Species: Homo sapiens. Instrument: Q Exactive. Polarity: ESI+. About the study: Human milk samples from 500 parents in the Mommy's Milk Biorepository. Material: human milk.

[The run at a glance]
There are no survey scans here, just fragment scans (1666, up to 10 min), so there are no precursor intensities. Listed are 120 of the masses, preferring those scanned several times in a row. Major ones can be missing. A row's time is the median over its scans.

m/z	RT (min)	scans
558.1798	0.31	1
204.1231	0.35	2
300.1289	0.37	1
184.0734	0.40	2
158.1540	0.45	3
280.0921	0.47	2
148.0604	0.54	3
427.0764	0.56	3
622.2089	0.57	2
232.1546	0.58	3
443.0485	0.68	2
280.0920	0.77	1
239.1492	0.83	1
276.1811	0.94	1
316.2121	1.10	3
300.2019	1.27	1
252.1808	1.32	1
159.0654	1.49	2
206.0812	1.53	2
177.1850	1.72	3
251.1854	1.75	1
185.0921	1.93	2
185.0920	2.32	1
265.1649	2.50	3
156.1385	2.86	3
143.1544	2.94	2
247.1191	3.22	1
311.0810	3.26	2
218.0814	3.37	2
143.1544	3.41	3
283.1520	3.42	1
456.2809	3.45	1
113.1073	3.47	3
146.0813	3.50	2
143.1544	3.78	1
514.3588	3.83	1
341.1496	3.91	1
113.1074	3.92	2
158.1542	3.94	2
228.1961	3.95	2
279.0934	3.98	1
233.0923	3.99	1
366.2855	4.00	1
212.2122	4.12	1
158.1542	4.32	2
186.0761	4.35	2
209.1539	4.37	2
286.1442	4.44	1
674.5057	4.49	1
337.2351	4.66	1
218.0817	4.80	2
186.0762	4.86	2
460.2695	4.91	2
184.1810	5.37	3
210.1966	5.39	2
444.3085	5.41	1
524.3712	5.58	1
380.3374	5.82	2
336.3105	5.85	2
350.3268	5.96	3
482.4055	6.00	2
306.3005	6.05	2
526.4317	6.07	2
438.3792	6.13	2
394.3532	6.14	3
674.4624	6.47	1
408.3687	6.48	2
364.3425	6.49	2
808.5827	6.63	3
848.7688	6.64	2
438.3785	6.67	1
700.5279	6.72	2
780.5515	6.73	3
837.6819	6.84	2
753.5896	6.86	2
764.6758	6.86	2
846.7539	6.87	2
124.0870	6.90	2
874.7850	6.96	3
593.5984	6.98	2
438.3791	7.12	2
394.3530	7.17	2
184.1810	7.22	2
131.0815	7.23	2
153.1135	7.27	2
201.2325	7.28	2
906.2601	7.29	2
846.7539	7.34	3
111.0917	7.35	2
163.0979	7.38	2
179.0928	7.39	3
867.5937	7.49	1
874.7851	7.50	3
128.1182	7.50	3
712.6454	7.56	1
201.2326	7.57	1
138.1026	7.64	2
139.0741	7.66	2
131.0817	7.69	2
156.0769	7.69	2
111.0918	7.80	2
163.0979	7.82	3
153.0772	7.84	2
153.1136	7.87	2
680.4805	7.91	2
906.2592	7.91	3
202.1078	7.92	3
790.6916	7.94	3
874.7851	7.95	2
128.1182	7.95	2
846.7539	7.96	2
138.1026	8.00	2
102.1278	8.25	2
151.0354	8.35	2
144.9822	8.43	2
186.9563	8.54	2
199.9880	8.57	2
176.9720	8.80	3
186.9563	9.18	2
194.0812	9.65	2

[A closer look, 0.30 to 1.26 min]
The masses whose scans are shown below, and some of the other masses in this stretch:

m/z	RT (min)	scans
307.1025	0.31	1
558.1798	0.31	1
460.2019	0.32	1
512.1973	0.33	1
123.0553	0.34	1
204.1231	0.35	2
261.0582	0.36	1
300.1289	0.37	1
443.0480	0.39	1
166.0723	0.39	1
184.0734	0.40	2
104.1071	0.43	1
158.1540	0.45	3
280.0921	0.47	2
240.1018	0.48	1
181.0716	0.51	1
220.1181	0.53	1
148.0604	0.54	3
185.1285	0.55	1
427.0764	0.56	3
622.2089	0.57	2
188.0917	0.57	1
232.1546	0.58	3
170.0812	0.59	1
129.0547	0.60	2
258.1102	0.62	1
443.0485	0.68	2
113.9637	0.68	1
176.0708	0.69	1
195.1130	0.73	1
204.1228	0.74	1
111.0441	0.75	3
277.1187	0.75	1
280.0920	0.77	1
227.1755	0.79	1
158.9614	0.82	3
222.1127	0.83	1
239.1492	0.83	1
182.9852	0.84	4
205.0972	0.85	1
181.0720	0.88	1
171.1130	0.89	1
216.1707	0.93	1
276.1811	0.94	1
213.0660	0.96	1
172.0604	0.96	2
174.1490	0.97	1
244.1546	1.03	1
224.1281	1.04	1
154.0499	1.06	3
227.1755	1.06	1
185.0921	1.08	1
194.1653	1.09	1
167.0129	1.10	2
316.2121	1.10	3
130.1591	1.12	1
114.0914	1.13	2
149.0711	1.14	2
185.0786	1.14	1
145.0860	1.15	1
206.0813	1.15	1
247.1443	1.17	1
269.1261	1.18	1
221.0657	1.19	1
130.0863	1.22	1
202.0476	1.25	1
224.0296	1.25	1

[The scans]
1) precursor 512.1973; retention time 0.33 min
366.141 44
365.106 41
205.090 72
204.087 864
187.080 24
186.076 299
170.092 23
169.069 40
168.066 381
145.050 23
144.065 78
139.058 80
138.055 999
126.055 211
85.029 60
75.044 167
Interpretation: [M+H-H2O]+ of C20H35NO15; a weak lead is globo-H, CC(=O)NC1C(O)OC(CO)C(O)C1OC1OC(CO)C(O)C(O)C1OC1OC(C)C(O)C(O)C1O or something close to it. Confidence 0.52. Class: Organooxygen compounds.
Annotated peaks:
75.044 = C3H7O2+
85.029 = C4H5O2+
126.055 = C6H8NO2+
138.055 = C7H8NO2+
144.065 = C6H10NO3+
168.066 = C8H10NO3+
186.076 = C8H12NO4+
204.087 = C8H14NO5+
366.141 = C14H24NO10+
Candidates for C20H35NO15 [M+H-H2O]+, with the chance of each:
globo-H, CC(=O)NC1C(O)OC(CO)C(O)C1OC1OC(CO)C(O)C(O)C1OC1OC(C)C(O)C(O)C1O: 0.31
Glycan Le-X Trisaccharide, CC(=O)NC1C(O)OC(CO)C(OC2OC(CO)C(O)C(O)C2O)C1OC1OC(C)C(O)C(O)C1O: 0.08
Glycan Le-A Trisaccharide, CC(=O)NC1C(O)OC(CO)C(OC2OC(C)C(O)C(O)C2O)C1OC1OC(CO)C(O)C(O)C1O: 0.06
other: 0.55

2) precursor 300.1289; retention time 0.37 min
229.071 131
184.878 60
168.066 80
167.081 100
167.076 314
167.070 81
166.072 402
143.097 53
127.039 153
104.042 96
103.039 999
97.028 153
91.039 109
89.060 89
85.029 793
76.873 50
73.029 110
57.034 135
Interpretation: Likely formula C10H18O9 ([M+NH4]+, ion C10H22NO9+). Confidence 0.86.
Annotated peaks:
57.034 = C3H5O+
73.029 = C3H5O2+
85.029 = C4H5O2+
89.060 = C4H9O2+
91.039 = C3H7O3+
97.028 = C5H5O2+
103.039 = C4H7O3+
127.039 = C6H7O3+
167.070 = C9H11O3+
168.066 = C8H10NO3+
229.071 = C10H13O6+
Candidates for C10H18O9 [M+NH4]+, with the chance of each:
O=CC(O)C(CO)OC1OC(CO)C(O)C(O)C1O (in silico): 0.08
OCC1OC(OC2C(O)COC2O)C(O)C(O)C1O: 0.07
other: 0.85

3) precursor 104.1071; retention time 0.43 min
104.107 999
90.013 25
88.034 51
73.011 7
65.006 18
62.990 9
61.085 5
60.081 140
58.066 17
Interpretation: The ion is C5H14NO+. Confidence 1.00. Class: Organonitrogen compounds. Possibly formed in the source.
Annotated peaks:
58.066 = C3H8N+ loss of C2H6O
60.081 = C3H10N+ loss of C2H4O
104.107 = C5H14NO+ precursor

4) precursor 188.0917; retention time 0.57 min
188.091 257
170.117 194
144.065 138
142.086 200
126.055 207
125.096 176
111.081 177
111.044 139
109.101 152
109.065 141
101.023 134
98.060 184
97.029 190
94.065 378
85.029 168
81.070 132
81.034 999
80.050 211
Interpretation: Likely formula C8H13NO4 ([M+H]+, ion C8H14NO4+). Confidence 0.72.
Annotated peaks:
80.050 = C5H6N+
81.034 = C5H5O+
81.070 = C6H9+
85.029 = C4H5O2+
94.065 = C6H8N+ loss of C2H6O4
97.029 = C5H5O2+ loss of C3H9NO2
98.060 = C5H8NO+ loss of C3H6O3
101.023 = C4H5O3+ loss of C4H9NO
109.065 = C7H9O+ loss of CH5NO3
111.044 = C6H7O2+ loss of C2H7NO2
111.081 = C7H11O+ loss of CH3NO3
126.055 = C6H8NO2+ loss of C2H6O2
142.086 = C7H12NO2+ loss of CH2O2
144.065 = C6H10NO3+ loss of C2H4O
188.091 = C8H14NO4+ precursor

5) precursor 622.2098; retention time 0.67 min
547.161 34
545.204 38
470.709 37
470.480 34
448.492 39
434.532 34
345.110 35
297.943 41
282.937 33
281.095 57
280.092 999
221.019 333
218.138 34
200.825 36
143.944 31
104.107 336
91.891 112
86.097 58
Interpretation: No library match. No confident formula. Fragments with one fitting formula: 104.107 C5H14NO+, 86.097 C5H12N+.

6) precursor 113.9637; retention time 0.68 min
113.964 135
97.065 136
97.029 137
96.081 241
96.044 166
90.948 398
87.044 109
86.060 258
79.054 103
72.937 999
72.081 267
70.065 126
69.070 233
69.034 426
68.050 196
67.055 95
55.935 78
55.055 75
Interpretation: Probably not a sample metabolite as such: iron adduct ion, FeC2H4NO+. This scan alone may not settle the call. Confidence 0.95.

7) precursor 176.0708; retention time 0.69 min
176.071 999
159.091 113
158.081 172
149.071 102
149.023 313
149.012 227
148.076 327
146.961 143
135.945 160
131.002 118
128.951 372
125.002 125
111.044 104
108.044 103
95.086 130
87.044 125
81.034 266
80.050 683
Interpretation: Tentative composition C10H10NO2+.

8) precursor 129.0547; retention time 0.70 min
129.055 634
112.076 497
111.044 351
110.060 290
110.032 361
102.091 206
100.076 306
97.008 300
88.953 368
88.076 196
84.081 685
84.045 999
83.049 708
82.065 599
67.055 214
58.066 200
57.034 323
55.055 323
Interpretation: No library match. No confident formula. Mass differences fit H2O to 111.044, CH2O2 to 83.049, C2H2O3 to 55.055. Fragments with one fitting formula: 111.044 C6H7O2+, 84.045 C4H6NO+, 83.049 C5H7O+, 67.055 C5H7+.

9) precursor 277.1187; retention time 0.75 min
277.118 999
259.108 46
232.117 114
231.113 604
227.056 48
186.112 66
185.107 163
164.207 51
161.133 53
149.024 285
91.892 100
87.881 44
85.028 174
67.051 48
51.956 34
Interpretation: Likely formula C14H16N2O4 ([M+H]+, ion C14H17N2O4+). Confidence 0.81.
Annotated peaks:
85.028 = C4H5O2+
149.024 = C8H5O3+
161.133 = C12H17+
185.107 = C12H13N2+ loss of C2H4O4
231.113 = C13H15N2O2+ loss of CH2O2
259.108 = C14H15N2O3+ loss of H2O
277.118 = C14H17N2O4+ precursor

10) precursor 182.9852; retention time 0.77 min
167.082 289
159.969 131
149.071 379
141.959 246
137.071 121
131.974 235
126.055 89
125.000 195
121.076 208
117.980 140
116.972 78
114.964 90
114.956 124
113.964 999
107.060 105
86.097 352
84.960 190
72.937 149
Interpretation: Probably not a sample metabolite as such: iron adduct ion, FeC5H7N2O2+. This scan alone may not settle the call. Confidence 0.71.

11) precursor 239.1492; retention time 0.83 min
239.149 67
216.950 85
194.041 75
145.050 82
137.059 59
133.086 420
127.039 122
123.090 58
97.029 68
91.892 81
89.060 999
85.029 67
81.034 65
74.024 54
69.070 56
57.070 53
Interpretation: Tentatively pentaethylene glycol, OCCOCCOCCOCCOCCO (C10H22O6, [M+H]+). Confidence 0.52.
Annotated peaks:
57.070 = C4H9+
69.070 = C5H9+
81.034 = C5H5O+
85.029 = C4H5O2+
89.060 = C4H9O2+
97.029 = C5H5O2+
127.039 = C6H7O3+
133.086 = C6H13O3+
137.059 = C8H9O2+
239.149 = C10H23O6+ precursor
Candidates for C10H22O6 [M+H]+, with the chance of each:
pentaethylene glycol, OCCOCCOCCOCCOCCO: 0.52
other: 0.48

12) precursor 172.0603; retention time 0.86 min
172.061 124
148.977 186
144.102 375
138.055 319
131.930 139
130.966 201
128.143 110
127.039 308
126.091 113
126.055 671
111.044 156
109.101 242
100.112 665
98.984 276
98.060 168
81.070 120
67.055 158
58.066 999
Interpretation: Tentative composition C7H10NO4+. This scan alone may not settle the call.

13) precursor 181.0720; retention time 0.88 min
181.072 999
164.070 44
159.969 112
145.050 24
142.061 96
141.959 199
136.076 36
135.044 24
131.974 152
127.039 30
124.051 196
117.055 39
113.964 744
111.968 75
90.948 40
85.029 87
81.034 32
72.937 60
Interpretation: The ion is C7H9N4O2+. Much of the strong signal is not assigned to this ion.

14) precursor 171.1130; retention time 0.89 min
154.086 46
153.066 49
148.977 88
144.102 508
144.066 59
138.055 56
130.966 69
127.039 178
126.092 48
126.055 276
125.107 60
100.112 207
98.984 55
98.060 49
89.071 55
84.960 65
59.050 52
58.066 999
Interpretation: Likely formula C8H14N2O2 ([M+H]+, ion C8H15N2O2+). Confidence 0.81.
Annotated peaks:
58.066 = C3H8N+
59.050 = C3H7O+
89.071 = C3H9N2O+ loss of C5H6O
98.060 = C5H8NO+ loss of C3H7NO
100.112 = C6H14N+ loss of C2HNO2
125.107 = C7H13N2+ loss of CH2O2
126.055 = C6H8NO2+ loss of C2H7N
126.092 = C7H12NO+ loss of CH3NO
144.102 = C7H14NO2+ loss of HCN
154.086 = C8H12NO2+ loss of NH3

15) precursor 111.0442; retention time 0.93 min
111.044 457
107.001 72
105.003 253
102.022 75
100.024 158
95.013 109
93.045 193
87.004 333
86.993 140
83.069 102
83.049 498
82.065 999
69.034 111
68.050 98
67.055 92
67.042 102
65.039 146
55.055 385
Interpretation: Likely formula C6H6O2 ([M+H]+, ion C6H7O2+).

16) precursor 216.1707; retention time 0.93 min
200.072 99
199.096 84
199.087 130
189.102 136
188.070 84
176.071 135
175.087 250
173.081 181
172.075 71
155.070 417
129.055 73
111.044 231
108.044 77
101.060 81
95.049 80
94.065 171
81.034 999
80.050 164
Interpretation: The ion is C10H22N3O2+. This scan alone may not settle the call. Confidence 0.92.
Annotated peaks:
80.050 = C5H6N+
81.034 = C5H5O+
94.065 = C6H8N+
95.049 = C6H7O+
101.060 = C5H9O2+
108.044 = C6H6NO+
111.044 = C6H7O2+

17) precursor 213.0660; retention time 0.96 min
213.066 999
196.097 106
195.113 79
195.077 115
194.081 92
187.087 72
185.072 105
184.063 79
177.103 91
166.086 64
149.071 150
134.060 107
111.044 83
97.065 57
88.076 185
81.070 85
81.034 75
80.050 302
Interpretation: Tentative composition C12H9N2O2+.

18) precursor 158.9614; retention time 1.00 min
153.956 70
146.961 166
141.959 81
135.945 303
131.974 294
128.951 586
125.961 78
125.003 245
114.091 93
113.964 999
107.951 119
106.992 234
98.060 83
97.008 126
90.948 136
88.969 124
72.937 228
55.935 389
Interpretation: Reads as salt cluster ion. Confidence 0.80.

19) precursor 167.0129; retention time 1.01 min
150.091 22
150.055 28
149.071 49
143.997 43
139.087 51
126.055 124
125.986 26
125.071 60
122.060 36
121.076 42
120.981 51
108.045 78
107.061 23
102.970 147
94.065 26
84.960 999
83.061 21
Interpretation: Probably not a sample metabolite as such: calcium adduct ion, CaC5H7N2O2+. Confidence 0.65.

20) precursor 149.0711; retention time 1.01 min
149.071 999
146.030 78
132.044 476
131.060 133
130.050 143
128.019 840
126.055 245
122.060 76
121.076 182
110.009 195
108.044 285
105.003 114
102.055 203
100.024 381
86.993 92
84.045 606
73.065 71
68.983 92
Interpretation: The ion is C8H9N2O+. This scan alone may not settle the call.

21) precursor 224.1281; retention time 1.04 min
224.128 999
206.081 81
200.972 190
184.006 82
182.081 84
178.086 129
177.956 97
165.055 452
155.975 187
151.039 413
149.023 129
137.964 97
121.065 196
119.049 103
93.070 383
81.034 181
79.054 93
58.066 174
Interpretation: Tentative composition C12H18NO3+. Confidence 0.84.
Annotated peaks:
58.066 = C3H8N+
79.054 = C6H7+
81.034 = C5H5O+
93.070 = C7H9+
119.049 = C8H7O+
121.065 = C8H9O+
151.039 = C8H7O3+ loss of C4H11N
165.055 = C9H9O3+ loss of C3H9N
178.086 = C10H12NO2+ loss of C2H6O
182.081 = C9H12NO3+ loss of C3H6
224.128 = C12H18NO3+ precursor

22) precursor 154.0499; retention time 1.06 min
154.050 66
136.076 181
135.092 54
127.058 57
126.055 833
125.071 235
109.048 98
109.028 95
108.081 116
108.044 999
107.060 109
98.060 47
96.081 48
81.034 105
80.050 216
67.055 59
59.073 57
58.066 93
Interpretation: Likely formula C7H7NO3 ([M+H]+, ion C7H8NO3+). Confidence 0.81.
Annotated peaks:
67.055 = C5H7+ loss of C2HNO3
80.050 = C5H6N+ loss of C2H2O3
81.034 = C5H5O+ loss of C2H3NO2
98.060 = C5H8NO+ loss of C2O2
108.044 = C6H6NO+ loss of CH2O2
109.028 = C6H5O2+ loss of CH3NO
126.055 = C6H8NO2+ loss of CO
154.050 = C7H8NO3+ precursor

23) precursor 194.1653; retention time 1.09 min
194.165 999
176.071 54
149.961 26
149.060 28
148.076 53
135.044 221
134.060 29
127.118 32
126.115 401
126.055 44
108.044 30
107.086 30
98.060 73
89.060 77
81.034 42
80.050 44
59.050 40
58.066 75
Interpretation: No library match. No confident formula. Fragments with one fitting formula: 107.086 C8H11+, 80.050 C5H6N+.

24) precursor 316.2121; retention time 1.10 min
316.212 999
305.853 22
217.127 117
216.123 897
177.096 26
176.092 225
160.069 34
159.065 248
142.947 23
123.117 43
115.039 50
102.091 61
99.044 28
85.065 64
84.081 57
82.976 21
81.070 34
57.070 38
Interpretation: Tentatively COC(=O)CCC(=O)OCCN1C(C)(C)CC(O)CC1(C)C (C16H29NO5, [M+H]+). Confidence 0.64.
Annotated peaks:
57.070 = C4H9+
84.081 = C5H10N+
85.065 = C5H9O+
102.091 = C5H12NO+
115.039 = C5H7O3+
123.117 = C9H15+
159.065 = C7H11O4+
176.092 = C7H14NO4+
216.123 = C10H18NO4+
316.212 = C16H30NO5+ precursor
Candidates for C16H29NO5 [M+H]+, with the chance of each:
COC(=O)CCC(=O)OCCN1C(C)(C)CC(O)CC1(C)C: 0.64
C=C(CC(=O)OC)OOCCN1C(C)(C)CC(O)CC1(C)C: 0.06
COC(=O)CCC(=O)OCCN1C(C)(C)CCC(O)C1(C)C: 0.03
other: 0.27

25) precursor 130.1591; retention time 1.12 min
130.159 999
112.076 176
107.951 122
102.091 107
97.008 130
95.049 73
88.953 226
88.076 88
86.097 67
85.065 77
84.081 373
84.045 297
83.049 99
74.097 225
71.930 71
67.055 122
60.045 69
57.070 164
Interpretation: Tentative composition C8H20N+.

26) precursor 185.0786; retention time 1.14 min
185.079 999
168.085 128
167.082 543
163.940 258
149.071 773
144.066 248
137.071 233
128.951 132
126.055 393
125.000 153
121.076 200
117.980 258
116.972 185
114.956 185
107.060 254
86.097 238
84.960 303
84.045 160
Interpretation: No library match. No confident formula. Fragments with one fitting formula: 144.066 C6H10NO3+, 137.071 C7H9N2O+, 126.055 C6H8NO2+, 121.076 C7H9N2+, 107.060 C6H7N2+.

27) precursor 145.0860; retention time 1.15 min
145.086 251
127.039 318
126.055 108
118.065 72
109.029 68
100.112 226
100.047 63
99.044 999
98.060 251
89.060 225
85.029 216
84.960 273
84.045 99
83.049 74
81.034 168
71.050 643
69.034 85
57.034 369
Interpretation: Likely formula C7H12O3 ([M+H]+, ion C7H13O3+). Confidence 0.76.
Annotated peaks:
57.034 = C3H5O+ loss of C4H8O2
69.034 = C4H5O+ loss of C3H8O2
71.050 = C4H7O+ loss of C3H6O2
81.034 = C5H5O+
83.049 = C5H7O+ loss of C2H6O2
85.029 = C4H5O2+ loss of C3H8O
89.060 = C4H9O2+ loss of C3H4O
99.044 = C5H7O2+ loss of C2H6O
145.086 = C7H13O3+ precursor

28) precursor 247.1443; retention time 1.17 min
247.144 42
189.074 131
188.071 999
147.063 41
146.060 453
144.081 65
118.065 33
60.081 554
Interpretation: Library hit: Hypaphorine; C14H18N2O2; [M+H]+; C[N+](C)(C)C(Cc1c[nH]c2ccccc12)C(=O)[O-]. (Organic acids and derivatives > Carboxylic acids and derivatives).
Annotated peaks:
60.081 = C3H10N+ protonated trimethylamine
118.065 = C8H8N+ from *c1c[nH]c2ccccc12
144.081 = C10H10N+
146.060 = C9H8NO+
188.071 = C11H10NO2+ loss of C3H9N
247.144 = C14H19N2O2+ precursor

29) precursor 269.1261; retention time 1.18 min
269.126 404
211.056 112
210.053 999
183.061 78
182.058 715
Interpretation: Comes out with scan 28, and the two masses fit one molecule, C14H18N2O2, as [M+H]+ there and [M+Na]+ here. Likely Hypaphorine, C[N+](C)(C)C(Cc1c[nH]c2ccccc12)C(=O)O (C14H18N2O2, [M+Na]+). Confidence 0.81.
Annotated peaks:
182.058 = C10H9NNaO+ loss of C4H9NO
210.053 = C11H9NNaO2+ loss of C3H9N
269.126 = C14H18N2NaO2+ precursor
Candidates, with the chance of each:
Hypaphorine, C[N+](C)(C)C(Cc1c[nH]c2ccccc12)C(=O)O as [M+Na]+: 0.81
3-(1H-indol-3-yl)-2-(propylamino)propanoic acid, CCCNC(Cc1c[nH]c2ccccc12)C(=O)O as [M+Na]+: 0.07
other: 0.12

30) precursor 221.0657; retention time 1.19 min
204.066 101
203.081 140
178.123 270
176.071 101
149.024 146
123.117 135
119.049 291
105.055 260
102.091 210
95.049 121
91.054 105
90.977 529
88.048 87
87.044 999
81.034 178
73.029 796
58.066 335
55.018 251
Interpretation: Likely formula C8H12O7 ([M+H]+, ion C8H13O7+). Confidence 0.73.
Annotated peaks:
55.018 = C3H3O+
73.029 = C3H5O2+
81.034 = C5H5O+
87.044 = C4H7O2+
91.054 = C7H7+
95.049 = C6H7O+
105.055 = C4H9O3+
149.024 = C8H5O3+

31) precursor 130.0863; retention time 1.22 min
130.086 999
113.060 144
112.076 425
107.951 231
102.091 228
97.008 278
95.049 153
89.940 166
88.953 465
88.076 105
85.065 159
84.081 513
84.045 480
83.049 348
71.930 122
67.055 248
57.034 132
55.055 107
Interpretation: Likely formula C6H11NO2 ([M+H]+, ion C6H12NO2+). Confidence 0.85.
Annotated peaks:
55.055 = C4H7+ loss of C2H5NO2
57.034 = C3H5O+ loss of C3H7NO
67.055 = C5H7+ loss of CH5NO2
83.049 = C5H7O+ loss of CH5NO
84.045 = C4H6NO+ loss of C2H6O
84.081 = C5H10N+ loss of CH2O2
85.065 = C5H9O+ loss of CH3NO
88.076 = C4H10NO+ loss of C2H2O
95.049 = C6H7O+ loss of H2O + NH3
102.091 = C5H12NO+ loss of CO
112.076 = C6H10NO+ loss of H2O
113.060 = C6H9O2+ loss of NH3
130.086 = C6H12NO2+ precursor
Candidates for C6H11NO2 [M+H]+, with the chance of each:
vigabatrin, C=CC(N)CCC(=O)O: 0.14
other: 0.86

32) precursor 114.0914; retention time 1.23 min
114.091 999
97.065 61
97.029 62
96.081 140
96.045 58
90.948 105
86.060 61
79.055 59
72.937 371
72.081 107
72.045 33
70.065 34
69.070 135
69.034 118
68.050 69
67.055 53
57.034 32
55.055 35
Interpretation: Likely formula C6H11NO ([M+H]+, ion C6H12NO+). Confidence 0.80.
Annotated peaks:
55.055 = C4H7+ loss of C2H5NO
57.034 = C3H5O+ loss of C3H7N
67.055 = C5H7+ loss of CH5NO
68.050 = C4H6N+ loss of C2H6O
69.034 = C4H5O+ loss of C2H7N
69.070 = C5H9+ loss of CH3NO
70.065 = C4H8N+ loss of C2H4O
72.045 = C3H6NO+ loss of C3H6
72.081 = C4H10N+ loss of C2H2O
79.055 = C6H7+ loss of H2O + NH3
86.060 = C4H8NO+ loss of C2H4
96.081 = C6H10N+ loss of H2O
97.065 = C6H9O+ loss of NH3
114.091 = C6H12NO+ precursor
Candidates for C6H11NO [M+H]+, with the chance of each:
Caprolactam, OC1=NCCCCC1: 0.13
3-iminohexan-2-one, CCCC(=N)C(C)=O: 0.05
other: 0.82

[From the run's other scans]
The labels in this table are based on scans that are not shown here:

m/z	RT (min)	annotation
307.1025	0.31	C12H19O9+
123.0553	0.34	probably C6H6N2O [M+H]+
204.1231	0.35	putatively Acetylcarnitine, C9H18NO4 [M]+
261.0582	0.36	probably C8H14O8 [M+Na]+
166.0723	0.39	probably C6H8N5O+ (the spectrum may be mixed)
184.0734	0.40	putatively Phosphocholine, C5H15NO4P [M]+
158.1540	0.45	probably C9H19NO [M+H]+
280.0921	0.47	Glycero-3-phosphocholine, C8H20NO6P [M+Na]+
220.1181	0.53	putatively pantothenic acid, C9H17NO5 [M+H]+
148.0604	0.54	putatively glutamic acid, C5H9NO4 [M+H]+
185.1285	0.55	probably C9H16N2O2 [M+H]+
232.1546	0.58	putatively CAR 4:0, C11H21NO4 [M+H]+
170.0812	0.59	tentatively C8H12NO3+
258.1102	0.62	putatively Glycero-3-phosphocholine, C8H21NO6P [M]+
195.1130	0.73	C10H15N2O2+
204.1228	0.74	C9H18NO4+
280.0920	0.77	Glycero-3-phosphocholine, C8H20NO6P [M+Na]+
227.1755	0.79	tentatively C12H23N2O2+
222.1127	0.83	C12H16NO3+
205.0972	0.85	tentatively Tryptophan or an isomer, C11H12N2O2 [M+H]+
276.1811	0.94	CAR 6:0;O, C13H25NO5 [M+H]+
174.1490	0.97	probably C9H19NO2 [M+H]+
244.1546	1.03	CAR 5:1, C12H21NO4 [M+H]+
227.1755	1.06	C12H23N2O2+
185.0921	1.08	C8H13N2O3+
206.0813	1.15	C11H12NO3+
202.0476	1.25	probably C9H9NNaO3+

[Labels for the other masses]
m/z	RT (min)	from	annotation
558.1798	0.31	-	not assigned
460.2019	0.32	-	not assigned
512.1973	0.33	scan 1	tentatively globo-H or an isomer, C20H35NO15 [M+H-H2O]+
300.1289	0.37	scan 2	probably C10H18O9 [M+NH4]+
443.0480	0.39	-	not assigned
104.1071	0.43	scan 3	C5H14NO+
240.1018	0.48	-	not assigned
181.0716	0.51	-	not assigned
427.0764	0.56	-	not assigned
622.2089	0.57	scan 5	not assigned
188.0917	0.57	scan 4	probably C8H13NO4 [M+H]+
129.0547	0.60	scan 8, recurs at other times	not assigned (perhaps background, or a peak's tail)
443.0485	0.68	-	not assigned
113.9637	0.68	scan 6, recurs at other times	probably an iron adduct ion (perhaps background, or a peak's tail)
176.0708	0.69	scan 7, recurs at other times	tentatively C10H10NO2+ (perhaps background, or a peak's tail)
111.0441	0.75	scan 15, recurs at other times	probably C6H6O2 [M+H]+ (perhaps background, or a peak's tail)
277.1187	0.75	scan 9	probably C14H16N2O4 [M+H]+
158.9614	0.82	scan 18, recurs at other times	probably a salt cluster ion (perhaps background, or a peak's tail)
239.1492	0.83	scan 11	tentatively pentaethylene glycol, C10H22O6 [M+H]+, usually a lab contaminant
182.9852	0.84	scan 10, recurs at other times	probably an iron adduct ion (perhaps background, or a peak's tail)
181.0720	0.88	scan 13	probably C7H9N4O2+ (the spectrum may be mixed)
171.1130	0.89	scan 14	probably C8H14N2O2 [M+H]+
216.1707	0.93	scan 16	probably C10H22N3O2+
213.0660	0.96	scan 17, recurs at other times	tentatively C12H9N2O2+ (perhaps background, or a peak's tail)
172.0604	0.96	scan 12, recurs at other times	tentatively C7H10NO4+ (perhaps background, or a peak's tail)
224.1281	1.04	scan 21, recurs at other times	tentatively C12H18NO3+ (perhaps background, or a peak's tail)
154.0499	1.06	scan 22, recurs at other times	probably C7H7NO3 [M+H]+ (perhaps background, or a peak's tail)
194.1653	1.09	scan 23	not assigned
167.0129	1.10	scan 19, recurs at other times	probably a calcium adduct ion (perhaps background, or a peak's tail)
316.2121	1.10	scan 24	tentatively COC(=O)CCC(=O)OCCN1C(C)(C)CC(O)CC1(C)C, C16H29NO5 [M+H]+, usually a lab contaminant
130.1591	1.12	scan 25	tentatively C8H20N+
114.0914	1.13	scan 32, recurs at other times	probably C6H11NO [M+H]+ (perhaps background, or a peak's tail)
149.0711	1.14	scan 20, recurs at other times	probably C8H9N2O+ (perhaps background, or a peak's tail)
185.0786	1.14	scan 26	not assigned
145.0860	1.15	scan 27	probably C7H12O3 [M+H]+
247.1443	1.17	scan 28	putatively Hypaphorine, C14H18N2O2 [M+H]+
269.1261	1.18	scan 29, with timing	probably [M+Na]+ of the molecule that gives 247.1443 (putatively Hypaphorine)
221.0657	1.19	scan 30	probably C8H12O7 [M+H]+
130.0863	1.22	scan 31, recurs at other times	probably C6H11NO2 [M+H]+ (perhaps background, or a peak's tail)
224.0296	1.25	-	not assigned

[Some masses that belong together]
- At 1.17 min, 2 masses probably come from one molecule, putatively Hypaphorine (C14H18N2O2): 247.1443 [M+H]+ and 269.1261 [M+Na]+.